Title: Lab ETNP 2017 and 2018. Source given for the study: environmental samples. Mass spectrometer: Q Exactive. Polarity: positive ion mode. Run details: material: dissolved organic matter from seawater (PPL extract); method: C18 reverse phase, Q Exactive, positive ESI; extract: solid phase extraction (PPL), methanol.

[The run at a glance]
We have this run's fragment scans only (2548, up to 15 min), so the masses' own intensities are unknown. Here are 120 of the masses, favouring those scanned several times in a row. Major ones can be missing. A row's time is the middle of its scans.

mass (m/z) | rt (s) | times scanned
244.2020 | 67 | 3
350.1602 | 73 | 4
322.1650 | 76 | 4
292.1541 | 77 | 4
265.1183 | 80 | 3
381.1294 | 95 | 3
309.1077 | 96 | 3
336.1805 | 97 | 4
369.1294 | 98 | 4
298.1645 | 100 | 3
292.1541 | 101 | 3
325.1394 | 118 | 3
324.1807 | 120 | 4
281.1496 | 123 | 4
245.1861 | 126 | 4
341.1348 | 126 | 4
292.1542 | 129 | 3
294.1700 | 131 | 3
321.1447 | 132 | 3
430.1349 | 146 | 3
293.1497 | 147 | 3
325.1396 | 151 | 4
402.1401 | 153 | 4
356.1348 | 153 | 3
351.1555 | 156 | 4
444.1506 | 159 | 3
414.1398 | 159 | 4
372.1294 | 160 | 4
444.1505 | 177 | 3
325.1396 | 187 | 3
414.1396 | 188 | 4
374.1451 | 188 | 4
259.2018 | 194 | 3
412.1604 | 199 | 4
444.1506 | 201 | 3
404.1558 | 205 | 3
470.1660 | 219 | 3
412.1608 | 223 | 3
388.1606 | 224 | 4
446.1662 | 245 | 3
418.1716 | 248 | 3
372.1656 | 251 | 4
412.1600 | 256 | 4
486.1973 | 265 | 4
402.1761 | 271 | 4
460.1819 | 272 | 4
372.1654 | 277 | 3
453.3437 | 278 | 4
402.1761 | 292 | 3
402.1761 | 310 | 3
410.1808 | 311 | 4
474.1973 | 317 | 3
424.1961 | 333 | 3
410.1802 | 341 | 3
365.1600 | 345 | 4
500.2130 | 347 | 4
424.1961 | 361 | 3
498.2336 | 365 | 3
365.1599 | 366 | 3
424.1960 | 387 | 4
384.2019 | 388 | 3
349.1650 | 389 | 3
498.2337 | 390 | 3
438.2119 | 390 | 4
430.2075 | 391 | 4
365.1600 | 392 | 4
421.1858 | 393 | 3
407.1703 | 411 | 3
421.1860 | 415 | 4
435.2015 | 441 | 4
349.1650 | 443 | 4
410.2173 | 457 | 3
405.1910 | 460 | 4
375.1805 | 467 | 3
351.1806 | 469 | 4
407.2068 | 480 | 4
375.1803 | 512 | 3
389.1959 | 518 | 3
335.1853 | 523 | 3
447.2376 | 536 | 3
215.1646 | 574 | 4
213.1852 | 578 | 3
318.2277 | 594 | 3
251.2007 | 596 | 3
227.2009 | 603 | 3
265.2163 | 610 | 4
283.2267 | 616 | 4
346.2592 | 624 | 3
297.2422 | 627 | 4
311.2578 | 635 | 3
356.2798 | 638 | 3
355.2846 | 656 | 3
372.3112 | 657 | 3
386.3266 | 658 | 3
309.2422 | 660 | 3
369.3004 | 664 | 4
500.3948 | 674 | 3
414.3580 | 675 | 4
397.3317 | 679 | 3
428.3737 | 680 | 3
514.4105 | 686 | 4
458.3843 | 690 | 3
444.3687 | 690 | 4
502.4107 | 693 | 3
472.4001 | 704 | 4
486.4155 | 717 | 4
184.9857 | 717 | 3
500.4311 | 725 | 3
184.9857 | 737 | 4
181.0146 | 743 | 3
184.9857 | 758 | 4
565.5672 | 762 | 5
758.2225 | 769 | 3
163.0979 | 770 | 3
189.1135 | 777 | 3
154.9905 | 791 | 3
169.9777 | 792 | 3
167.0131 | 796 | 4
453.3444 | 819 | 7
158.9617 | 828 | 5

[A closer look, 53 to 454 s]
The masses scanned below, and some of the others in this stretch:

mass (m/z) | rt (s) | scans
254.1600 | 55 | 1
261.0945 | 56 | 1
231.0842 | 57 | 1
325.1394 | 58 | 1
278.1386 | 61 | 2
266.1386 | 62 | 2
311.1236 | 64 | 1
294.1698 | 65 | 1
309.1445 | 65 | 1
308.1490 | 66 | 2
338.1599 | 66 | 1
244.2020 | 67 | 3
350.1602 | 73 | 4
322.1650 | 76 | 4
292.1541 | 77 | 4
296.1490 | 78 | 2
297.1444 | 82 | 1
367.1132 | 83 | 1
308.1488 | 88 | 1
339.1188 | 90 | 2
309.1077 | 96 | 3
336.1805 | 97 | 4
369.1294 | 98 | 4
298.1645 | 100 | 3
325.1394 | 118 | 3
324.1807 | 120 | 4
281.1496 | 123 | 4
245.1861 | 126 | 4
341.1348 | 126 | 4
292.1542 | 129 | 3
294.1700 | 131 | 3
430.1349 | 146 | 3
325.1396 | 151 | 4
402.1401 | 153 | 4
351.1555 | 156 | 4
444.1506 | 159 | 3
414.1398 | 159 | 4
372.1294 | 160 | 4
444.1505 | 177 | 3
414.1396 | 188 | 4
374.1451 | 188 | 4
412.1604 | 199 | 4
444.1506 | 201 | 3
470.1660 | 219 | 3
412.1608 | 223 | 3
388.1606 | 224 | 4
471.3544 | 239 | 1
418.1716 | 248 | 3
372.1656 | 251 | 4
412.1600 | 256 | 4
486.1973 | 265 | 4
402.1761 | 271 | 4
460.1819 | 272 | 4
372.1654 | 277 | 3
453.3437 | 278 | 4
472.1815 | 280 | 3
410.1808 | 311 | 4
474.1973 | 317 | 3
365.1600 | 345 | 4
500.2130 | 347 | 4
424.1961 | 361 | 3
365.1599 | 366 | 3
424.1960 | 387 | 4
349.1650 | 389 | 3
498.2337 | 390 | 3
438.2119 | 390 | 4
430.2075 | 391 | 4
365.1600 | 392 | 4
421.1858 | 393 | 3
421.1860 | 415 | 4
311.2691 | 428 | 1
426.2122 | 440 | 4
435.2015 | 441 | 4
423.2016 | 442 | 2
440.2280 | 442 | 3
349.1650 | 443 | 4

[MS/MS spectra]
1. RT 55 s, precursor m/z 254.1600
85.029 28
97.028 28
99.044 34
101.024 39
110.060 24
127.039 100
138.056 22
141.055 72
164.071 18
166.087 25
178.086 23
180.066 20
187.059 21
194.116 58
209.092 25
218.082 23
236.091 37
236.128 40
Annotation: Tentative composition C10H24NO6+. This ion alone may not settle the call.
Peak formulas, by exact mass: m/z 85.029 C4H5O2+ | m/z 97.028 C5H5O2+ | m/z 99.044 C5H7O2+ | m/z 101.024 C4H5O3+ | m/z 110.060 C6H8NO+ | m/z 127.039 C6H7O3+ | m/z 138.056 C7H8NO2+ | m/z 141.055 C7H9O3+ | m/z 166.087 C9H12NO2+

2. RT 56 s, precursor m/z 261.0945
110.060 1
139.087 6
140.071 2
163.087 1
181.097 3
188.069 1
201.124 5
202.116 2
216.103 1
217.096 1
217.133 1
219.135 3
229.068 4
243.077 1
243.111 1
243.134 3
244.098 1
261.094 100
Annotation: Tentative composition C9H18NaO7+.

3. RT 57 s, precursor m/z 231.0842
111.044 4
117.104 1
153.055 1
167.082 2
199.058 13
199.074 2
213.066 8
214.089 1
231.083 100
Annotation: Tentative composition C8H16NaO6+.
Peak formulas, by exact mass: m/z 111.044 C6H7O2+ | m/z 153.055 C8H9O3+ | m/z 199.058 C7H12NaO5+ loss of CH4O | m/z 231.083 precursor
Chance of each structure for C8H16O6 [M+Na]+: 2-(hydroxymethyl)-4,6-dimethoxyoxane-3,5-diol, COC1OC(CO)C(O)C(OC)C1O 8% | .alpha.-Methyl 4-methylmannoside, COC1OC(CO)C(OC)C(O)C1O 3% | something else 89%

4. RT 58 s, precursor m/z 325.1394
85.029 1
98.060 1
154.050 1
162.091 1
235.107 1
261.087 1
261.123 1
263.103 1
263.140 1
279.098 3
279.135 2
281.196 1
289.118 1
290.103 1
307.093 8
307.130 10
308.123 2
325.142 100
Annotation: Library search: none. No formula scored well. Mass differences fit 2 H2O to 289.118, CH2O2 to 279.135, C2H6O to 279.098, CH2O2 + H2O to 261.123. Fragments with one fitting formula: 154.050 C7H8NO3+, 98.060 C5H8NO+, 85.029 C4H5O2+.

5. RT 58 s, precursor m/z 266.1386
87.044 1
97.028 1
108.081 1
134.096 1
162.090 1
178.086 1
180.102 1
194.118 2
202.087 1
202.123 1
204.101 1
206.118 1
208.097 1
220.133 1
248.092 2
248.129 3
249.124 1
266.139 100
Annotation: Composition C14H20NO4+; not identified further.
Peak formulas, by exact mass: m/z 87.044 C4H7O2+ | m/z 97.028 C5H5O2+ | m/z 108.081 C7H10N+ | m/z 134.096 C9H12N+ | m/z 162.090 C10H12NO+ | m/z 178.086 C10H12NO2+ loss of C4H8O2 | m/z 180.102 C10H14NO2+ loss of C4H6O2 | m/z 194.118 C11H16NO2+ loss of C3H4O2 | m/z 202.087 C12H12NO2+ | m/z 202.123 C13H16NO+ loss of CH2O2 + H2O | m/z 204.101 C12H14NO2+ loss of C2H6O2 | m/z 206.118 C12H16NO2+ loss of C2H4O2 | m/z 208.097 C11H14NO3+ loss of C3H6O | m/z 220.133 C13H18NO2+ loss of CH2O2 | m/z 266.139 precursor

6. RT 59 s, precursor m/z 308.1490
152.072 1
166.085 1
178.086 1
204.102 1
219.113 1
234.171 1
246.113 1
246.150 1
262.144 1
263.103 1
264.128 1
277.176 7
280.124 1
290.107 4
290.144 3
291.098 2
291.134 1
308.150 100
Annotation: Tentative composition C16H22NO5+. This scan alone may not settle the call.

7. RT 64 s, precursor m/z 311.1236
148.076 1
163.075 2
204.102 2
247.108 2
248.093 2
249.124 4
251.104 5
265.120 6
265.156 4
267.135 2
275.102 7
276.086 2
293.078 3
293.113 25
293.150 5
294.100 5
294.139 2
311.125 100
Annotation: C14H19N2O6+; most likely C14H18N2O6 as [M+H]+. No structure assigned.
Peak formulas, by exact mass: m/z 148.076 C9H10NO+ | m/z 163.075 C10H11O2+ | m/z 204.102 C12H14NO2+ | m/z 247.108 C13H15N2O3+ loss of CH2O2 + H2O | m/z 248.093 C13H14NO4+ loss of CH5NO2 | m/z 249.124 C13H17N2O3+ loss of CH2O3 | m/z 267.135 C13H19N2O4+ loss of CO2 | m/z 275.102 C14H15N2O4+ loss of 2 H2O | m/z 276.086 C14H14NO5+ loss of H2O + NH3 | m/z 293.113 C14H17N2O5+ loss of H2O | m/z 311.125 precursor

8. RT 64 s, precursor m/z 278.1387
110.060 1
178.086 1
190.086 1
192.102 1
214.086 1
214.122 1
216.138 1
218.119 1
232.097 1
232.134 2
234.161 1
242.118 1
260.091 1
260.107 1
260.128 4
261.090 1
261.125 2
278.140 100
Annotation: C15H20NO4+; most likely C15H19NO4 as [M+H]+. No structure assigned.
Peak formulas, by exact mass: m/z 110.060 C6H8NO+ | m/z 178.086 C10H12NO2+ | m/z 190.086 C11H12NO2+ loss of C4H8O2 | m/z 192.102 C11H14NO2+ loss of C4H6O2 | m/z 214.086 C13H12NO2+ | m/z 214.122 C14H16NO+ loss of CH2O2 + H2O | m/z 216.138 C14H18NO+ loss of CH2O3 | m/z 232.097 C13H14NO3+ loss of C2H6O | m/z 232.134 C14H18NO2+ loss of CH2O2 | m/z 242.118 C15H16NO2+ loss of 2 H2O | m/z 260.128 C15H18NO3+ loss of H2O | m/z 278.140 precursor

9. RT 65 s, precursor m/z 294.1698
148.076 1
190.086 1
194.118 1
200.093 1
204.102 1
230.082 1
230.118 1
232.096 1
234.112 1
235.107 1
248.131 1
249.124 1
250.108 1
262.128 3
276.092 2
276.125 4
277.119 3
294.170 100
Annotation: Tentative composition C16H24NO4+. This scan alone may not settle the call.

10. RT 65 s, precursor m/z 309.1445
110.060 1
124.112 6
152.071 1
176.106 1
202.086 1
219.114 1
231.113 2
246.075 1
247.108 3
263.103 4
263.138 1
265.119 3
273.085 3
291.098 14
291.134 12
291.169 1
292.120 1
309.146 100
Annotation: Composition C15H21N2O5+; not identified further.
Peak formulas, by exact mass: m/z 110.060 C6H8NO+ | m/z 124.112 C8H14N+ | m/z 152.071 C8H10NO2+ | m/z 176.106 C11H14NO+ | m/z 202.086 C12H12NO2+ | m/z 231.113 C13H15N2O2+ loss of C2H6O3 | m/z 247.108 C13H15N2O3+ loss of C2H6O2 | m/z 263.103 C13H15N2O4+ loss of C2H6O | m/z 263.138 C14H19N2O3+ loss of CH2O2 | m/z 265.119 C13H17N2O4+ loss of C2H4O | m/z 291.134 C15H19N2O4+ loss of H2O | m/z 309.146 precursor

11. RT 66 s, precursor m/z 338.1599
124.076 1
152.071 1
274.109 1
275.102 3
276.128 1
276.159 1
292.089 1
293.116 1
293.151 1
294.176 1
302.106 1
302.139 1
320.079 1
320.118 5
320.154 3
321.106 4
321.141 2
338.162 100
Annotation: Composition C17H24NO6+; not identified further. This scan alone may not settle the call.

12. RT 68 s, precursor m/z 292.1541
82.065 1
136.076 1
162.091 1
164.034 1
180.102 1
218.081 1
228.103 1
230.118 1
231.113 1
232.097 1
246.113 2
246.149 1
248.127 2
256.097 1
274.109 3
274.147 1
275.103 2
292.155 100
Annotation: Composition C16H22NO4+; not identified further. This scan alone may not settle the call.
Peak formulas, by exact mass: m/z 82.065 C5H8N+ | m/z 136.076 C8H10NO+ | m/z 162.091 C10H12NO+ | m/z 164.034 C8H6NO3+ | m/z 180.102 C10H14NO2+ | m/z 218.081 C12H12NO3+ loss of C4H10O | m/z 228.103 C14H14NO2+ | m/z 230.118 C14H16NO2+ loss of C2H6O2 | m/z 232.097 C13H14NO3+ loss of C3H8O | m/z 246.113 C14H16NO3+ loss of C2H6O | m/z 246.149 C15H20NO2+ loss of CH2O2 | m/z 248.127 C14H18NO3+ loss of C2H4O | m/z 292.155 precursor

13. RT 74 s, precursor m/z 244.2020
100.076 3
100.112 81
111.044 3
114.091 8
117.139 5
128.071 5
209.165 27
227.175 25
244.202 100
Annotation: Tentatively N'-(6-aminohexyl)hexanediamide, NCCCCCCNC(=O)CCCCC(N)=O (C12H25N3O2, [M+H]+).
Peak formulas, by exact mass: m/z 100.076 C5H10NO+ | m/z 100.112 C6H14N+ | m/z 111.044 C6H7O2+ | m/z 114.091 C6H12NO+ | m/z 117.139 C6H17N2+ | m/z 128.071 C6H10NO2+ | m/z 209.165 C12H21N2O+ loss of H2O + NH3 | m/z 227.175 C12H23N2O2+ loss of NH3 | m/z 244.202 precursor
Chance of each structure for C12H25N3O2 [M+H]+: N'-(6-aminohexyl)hexanediamide, NCCCCCCNC(=O)CCCCC(N)=O 52% | something else 48%

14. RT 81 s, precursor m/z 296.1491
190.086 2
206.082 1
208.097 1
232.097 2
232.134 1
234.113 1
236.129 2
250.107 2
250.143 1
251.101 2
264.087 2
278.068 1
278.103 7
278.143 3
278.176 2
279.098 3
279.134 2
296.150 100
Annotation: Tentative composition C15H22NO5+.

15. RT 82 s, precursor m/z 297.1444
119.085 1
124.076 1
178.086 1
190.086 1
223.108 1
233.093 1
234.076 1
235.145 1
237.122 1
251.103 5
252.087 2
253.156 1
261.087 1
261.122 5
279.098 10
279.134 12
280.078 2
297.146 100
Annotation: Tentative composition C14H21N2O5+. This ion alone may not settle the call.
Peak formulas, by exact mass: m/z 119.085 C9H11+ | m/z 124.076 C7H10NO+ | m/z 178.086 C10H12NO2+ | m/z 190.086 C11H12NO2+ | m/z 223.108 C11H15N2O3+ loss of C3H6O2 | m/z 233.093 C12H13N2O3+ | m/z 234.076 C12H12NO4+ | m/z 235.145 C13H19N2O2+ loss of CH2O3 | m/z 251.103 C12H15N2O4+ loss of C2H6O | m/z 252.087 C12H14NO5+ loss of C2H7N | m/z 279.134 C14H19N2O4+ loss of H2O | m/z 297.146 precursor

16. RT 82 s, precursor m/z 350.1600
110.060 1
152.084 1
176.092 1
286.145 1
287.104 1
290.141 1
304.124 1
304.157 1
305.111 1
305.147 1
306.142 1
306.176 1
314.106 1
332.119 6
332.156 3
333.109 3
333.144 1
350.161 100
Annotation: Tentative composition C18H24NO6+. This ion alone may not settle the call.

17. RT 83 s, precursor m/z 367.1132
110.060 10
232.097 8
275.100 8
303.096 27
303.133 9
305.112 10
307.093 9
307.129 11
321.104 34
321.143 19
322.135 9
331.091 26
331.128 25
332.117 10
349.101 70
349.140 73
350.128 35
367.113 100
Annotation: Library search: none. No formula scored well. Mass differences fit C2H4O2 to 307.093, CH2O2 + H2O to 303.096. Fragments with one fitting formula: 110.060 C6H8NO+.

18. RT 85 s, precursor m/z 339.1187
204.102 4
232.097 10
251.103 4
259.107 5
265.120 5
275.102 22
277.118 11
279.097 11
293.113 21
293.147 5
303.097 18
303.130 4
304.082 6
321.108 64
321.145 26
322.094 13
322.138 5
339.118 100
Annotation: C15H19N2O7+; most likely C15H18N2O7 as [M+H]+. No structure assigned.
Peak formulas, by exact mass: m/z 204.102 C12H14NO2+ | m/z 232.097 C13H14NO3+ | m/z 251.103 C12H15N2O4+ loss of C3H4O3 | m/z 259.107 C14H15N2O3+ loss of CH4O4 | m/z 275.102 C14H15N2O4+ loss of CH2O2 + H2O | m/z 277.118 C14H17N2O4+ loss of CH2O3 | m/z 279.097 C13H15N2O5+ loss of C2H4O2 | m/z 293.113 C14H17N2O5+ loss of CH2O2 | m/z 304.082 C15H14NO6+ loss of H2O + NH3 | m/z 321.108 C15H17N2O6+ loss of H2O | m/z 339.118 precursor

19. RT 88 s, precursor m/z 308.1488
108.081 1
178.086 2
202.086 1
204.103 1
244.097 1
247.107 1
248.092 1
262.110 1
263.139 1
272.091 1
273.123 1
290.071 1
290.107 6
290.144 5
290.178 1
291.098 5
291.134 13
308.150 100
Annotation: Tentative composition C16H22NO5+. This scan alone may not settle the call.

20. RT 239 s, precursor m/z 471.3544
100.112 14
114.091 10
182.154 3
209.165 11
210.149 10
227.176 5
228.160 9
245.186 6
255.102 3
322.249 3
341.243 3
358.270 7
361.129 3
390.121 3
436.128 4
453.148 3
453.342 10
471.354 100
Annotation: C24H47N4O5+; most likely C24H46N4O5 as [M+H]+. No structure assigned.
Peak formulas, by exact mass: m/z 100.112 C6H14N+ | m/z 114.091 C6H12NO+ | m/z 182.154 C11H20NO+ | m/z 209.165 C12H21N2O+ | m/z 210.149 C12H20NO2+ | m/z 227.176 C12H23N2O2+ | m/z 228.160 C12H22NO3+ | m/z 245.186 C12H25N2O3+ | m/z 255.102 C16H15O3+ | m/z 322.249 C18H32N3O2+ | m/z 341.243 C18H33N2O4+ | m/z 358.270 C18H36N3O4+ | m/z 471.354 precursor

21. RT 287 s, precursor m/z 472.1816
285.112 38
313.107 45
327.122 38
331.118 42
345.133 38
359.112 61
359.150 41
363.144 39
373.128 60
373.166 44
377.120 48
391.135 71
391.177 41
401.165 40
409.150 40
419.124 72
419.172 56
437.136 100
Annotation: Composition C21H30NO11+; not identified further.

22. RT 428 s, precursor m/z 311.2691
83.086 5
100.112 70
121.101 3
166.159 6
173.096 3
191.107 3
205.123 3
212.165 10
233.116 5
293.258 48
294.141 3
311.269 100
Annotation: Tentative composition C18H35N2O2+.
Peak formulas, by exact mass: m/z 83.086 C6H11+ | m/z 100.112 C6H14N+ | m/z 121.101 C9H13+ | m/z 166.159 C11H20N+ | m/z 212.165 C12H22NO2+ loss of C6H13N | m/z 293.258 C18H33N2O+ loss of H2O | m/z 311.269 precursor

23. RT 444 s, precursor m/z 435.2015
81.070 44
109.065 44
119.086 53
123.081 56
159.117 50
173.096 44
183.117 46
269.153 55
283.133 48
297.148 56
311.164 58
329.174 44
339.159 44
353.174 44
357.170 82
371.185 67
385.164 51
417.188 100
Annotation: Composition C23H31O8+; not identified further.
Peak formulas, by exact mass: m/z 81.070 C6H9+ | m/z 109.065 C7H9O+ | m/z 119.086 C9H11+ | m/z 123.081 C8H11O+ | m/z 159.117 C12H15+ | m/z 173.096 C12H13O+ | m/z 183.117 C14H15+ | m/z 269.153 C18H21O2+ | m/z 283.133 C18H19O3+ | m/z 297.148 C19H21O3+ | m/z 311.164 C20H23O3+ | m/z 329.174 C20H25O4+ | m/z 339.159 C21H23O4+ | m/z 353.174 C22H25O4+ | m/z 357.170 C21H25O5+ loss of C2H6O3 | m/z 371.185 C22H27O5+ loss of CH2O2 + H2O | m/z 385.164 C22H25O6+

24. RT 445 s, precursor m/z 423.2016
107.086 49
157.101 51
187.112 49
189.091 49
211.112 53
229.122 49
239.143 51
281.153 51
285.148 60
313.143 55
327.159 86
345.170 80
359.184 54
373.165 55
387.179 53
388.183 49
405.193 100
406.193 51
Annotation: C22H31O8+; most likely C22H30O8 as [M+H]+. No structure assigned.
Peak formulas, by exact mass: m/z 107.086 C8H11+ | m/z 157.101 C12H13+ | m/z 187.112 C13H15O+ | m/z 189.091 C12H13O2+ | m/z 211.112 C15H15O+ | m/z 229.122 C15H17O2+ | m/z 239.143 C17H19O+ | m/z 281.153 C19H21O2+ | m/z 285.148 C18H21O3+ | m/z 313.143 C19H21O4+ | m/z 327.159 C20H23O4+ | m/z 345.170 C20H25O5+ loss of C2H6O3 | m/z 373.165 C21H25O6+ | m/z 387.179 C22H27O6+ loss of 2 H2O

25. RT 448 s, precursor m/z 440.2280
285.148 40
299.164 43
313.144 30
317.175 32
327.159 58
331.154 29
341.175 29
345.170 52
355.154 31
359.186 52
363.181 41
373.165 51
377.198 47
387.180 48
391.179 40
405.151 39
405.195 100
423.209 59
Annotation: C22H34NO8+; most likely C22H30O8 as [M+NH4]+. No structure assigned.
Peak formulas, by exact mass: m/z 299.164 C19H23O3+ | m/z 313.144 C19H21O4+ | m/z 317.175 C19H25O4+ | m/z 327.159 C20H23O4+ | m/z 331.154 C19H23O5+ | m/z 341.175 C21H25O4+ | m/z 345.170 C20H25O5+ | m/z 355.154 C21H23O5+ | m/z 359.186 C21H27O5+ | m/z 363.181 C20H27O6+ loss of C2H7NO2 | m/z 373.165 C21H25O6+ | m/z 387.180 C22H27O6+ loss of 2 H2O + NH3

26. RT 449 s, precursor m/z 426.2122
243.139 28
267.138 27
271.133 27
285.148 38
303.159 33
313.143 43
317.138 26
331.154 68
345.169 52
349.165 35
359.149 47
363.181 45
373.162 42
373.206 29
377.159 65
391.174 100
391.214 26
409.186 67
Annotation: C21H32NO8+; most likely C21H28O8 as [M+NH4]+. No structure assigned.
Peak formulas, by exact mass: m/z 267.138 C18H19O2+ | m/z 285.148 C18H21O3+ | m/z 303.159 C18H23O4+ | m/z 313.143 C19H21O4+ | m/z 317.138 C18H21O5+ | m/z 331.154 C19H23O5+ | m/z 345.169 C20H25O5+ | m/z 349.165 C19H25O6+ loss of C2H7NO2 | m/z 359.149 C20H23O6+ | m/z 363.181 C20H27O6+ loss of CH5NO2 | m/z 377.159 C20H25O7+ | m/z 409.186 C21H29O8+ loss of NH3

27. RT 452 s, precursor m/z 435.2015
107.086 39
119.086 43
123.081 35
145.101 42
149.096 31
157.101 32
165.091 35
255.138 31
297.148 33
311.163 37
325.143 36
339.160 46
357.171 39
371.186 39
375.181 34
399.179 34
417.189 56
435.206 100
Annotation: C23H31O8+; most likely C23H30O8 as [M+H]+. No structure assigned.
Peak formulas, by exact mass: m/z 107.086 C8H11+ | m/z 119.086 C9H11+ | m/z 123.081 C8H11O+ | m/z 145.101 C11H13+ | m/z 149.096 C10H13O+ | m/z 157.101 C12H13+ | m/z 165.091 C10H13O2+ | m/z 255.138 C17H19O2+ | m/z 297.148 C19H21O3+ | m/z 325.143 C20H21O4+ | m/z 339.160 C21H23O4+ | m/z 371.186 C22H27O5+ loss of CH2O2 + H2O | m/z 375.181 C21H27O6+ loss of C2H4O2 | m/z 399.179 C23H27O6+ loss of 2 H2O | m/z 435.206 precursor

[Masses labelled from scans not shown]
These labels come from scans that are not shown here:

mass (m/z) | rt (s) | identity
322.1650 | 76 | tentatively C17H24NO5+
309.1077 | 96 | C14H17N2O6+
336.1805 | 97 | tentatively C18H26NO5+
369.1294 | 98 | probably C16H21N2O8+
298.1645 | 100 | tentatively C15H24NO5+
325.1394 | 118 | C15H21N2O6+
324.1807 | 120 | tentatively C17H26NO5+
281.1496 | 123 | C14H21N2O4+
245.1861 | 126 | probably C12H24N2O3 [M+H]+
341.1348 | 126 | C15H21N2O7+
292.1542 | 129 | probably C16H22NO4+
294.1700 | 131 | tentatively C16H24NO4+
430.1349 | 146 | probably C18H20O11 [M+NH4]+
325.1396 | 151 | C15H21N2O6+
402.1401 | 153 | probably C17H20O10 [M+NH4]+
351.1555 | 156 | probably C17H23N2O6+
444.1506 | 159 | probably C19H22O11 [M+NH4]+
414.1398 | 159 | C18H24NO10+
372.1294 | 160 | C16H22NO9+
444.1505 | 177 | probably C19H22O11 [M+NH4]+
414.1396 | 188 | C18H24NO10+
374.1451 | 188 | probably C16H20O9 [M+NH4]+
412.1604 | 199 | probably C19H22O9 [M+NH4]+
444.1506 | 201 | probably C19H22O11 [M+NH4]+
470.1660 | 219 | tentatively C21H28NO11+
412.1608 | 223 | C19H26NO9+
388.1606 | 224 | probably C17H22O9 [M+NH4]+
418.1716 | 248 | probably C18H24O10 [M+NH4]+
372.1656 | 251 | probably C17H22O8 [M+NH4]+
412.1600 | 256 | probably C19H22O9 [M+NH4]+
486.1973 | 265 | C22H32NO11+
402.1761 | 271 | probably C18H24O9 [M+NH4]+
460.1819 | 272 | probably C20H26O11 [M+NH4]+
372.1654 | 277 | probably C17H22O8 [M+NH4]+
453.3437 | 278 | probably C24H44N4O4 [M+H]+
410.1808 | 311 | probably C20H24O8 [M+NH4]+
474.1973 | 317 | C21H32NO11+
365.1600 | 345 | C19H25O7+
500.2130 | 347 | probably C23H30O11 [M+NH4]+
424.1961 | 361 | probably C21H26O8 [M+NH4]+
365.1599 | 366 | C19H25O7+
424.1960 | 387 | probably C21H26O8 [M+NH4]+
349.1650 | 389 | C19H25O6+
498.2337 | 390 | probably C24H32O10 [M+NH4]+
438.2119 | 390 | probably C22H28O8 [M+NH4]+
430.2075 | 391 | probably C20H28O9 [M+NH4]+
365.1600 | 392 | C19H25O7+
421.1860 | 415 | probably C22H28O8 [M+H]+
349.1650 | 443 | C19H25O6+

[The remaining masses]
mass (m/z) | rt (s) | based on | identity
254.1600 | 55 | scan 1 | tentatively C10H24NO6+
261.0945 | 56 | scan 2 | tentatively C9H18NaO7+
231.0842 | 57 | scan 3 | tentatively C8H16NaO6+
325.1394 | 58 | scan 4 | unknown
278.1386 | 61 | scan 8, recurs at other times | probably C15H19NO4 [M+H]+ (perhaps background, or a peak's tail)
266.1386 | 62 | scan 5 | C14H20NO4+
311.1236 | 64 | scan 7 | probably C14H18N2O6 [M+H]+
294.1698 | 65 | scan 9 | tentatively C16H24NO4+
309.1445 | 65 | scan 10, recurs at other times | C15H21N2O5+ (perhaps background, or a peak's tail)
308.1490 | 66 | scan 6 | tentatively C16H22NO5+
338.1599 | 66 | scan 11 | probably C17H24NO6+
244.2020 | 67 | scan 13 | tentatively N'-(6-aminohexyl)hexanediamide, C12H25N3O2 [M+H]+, usually a lab contaminant
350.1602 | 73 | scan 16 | tentatively C18H24NO6+
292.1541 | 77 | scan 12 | probably C16H22NO4+
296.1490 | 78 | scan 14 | tentatively C15H22NO5+
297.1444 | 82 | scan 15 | tentatively C14H21N2O5+
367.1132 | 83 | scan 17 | unknown
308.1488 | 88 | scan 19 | tentatively C16H22NO5+
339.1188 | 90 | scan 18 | probably C15H18N2O7 [M+H]+
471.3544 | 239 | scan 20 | probably C24H46N4O5 [M+H]+
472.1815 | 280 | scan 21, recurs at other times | probably C21H30NO11+ (perhaps background, or a peak's tail)
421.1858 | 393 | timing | probably [M+H]+ of the molecule that gives 438.2119 (C22H28O8)
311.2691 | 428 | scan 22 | tentatively C18H35N2O2+
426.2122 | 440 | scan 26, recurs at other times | probably C21H28O8 [M+NH4]+ (perhaps background, or a peak's tail)
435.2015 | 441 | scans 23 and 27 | probably C23H30O8 [M+H]+
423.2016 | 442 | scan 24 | probably C22H30O8 [M+H]+
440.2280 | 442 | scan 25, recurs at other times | probably C22H30O8 [M+NH4]+ (perhaps background, or a peak's tail)

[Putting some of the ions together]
- At 390 s, 2 masses probably come from one molecule, C22H28O8: 438.2119 [M+NH4]+ and 421.1858 [M+H]+.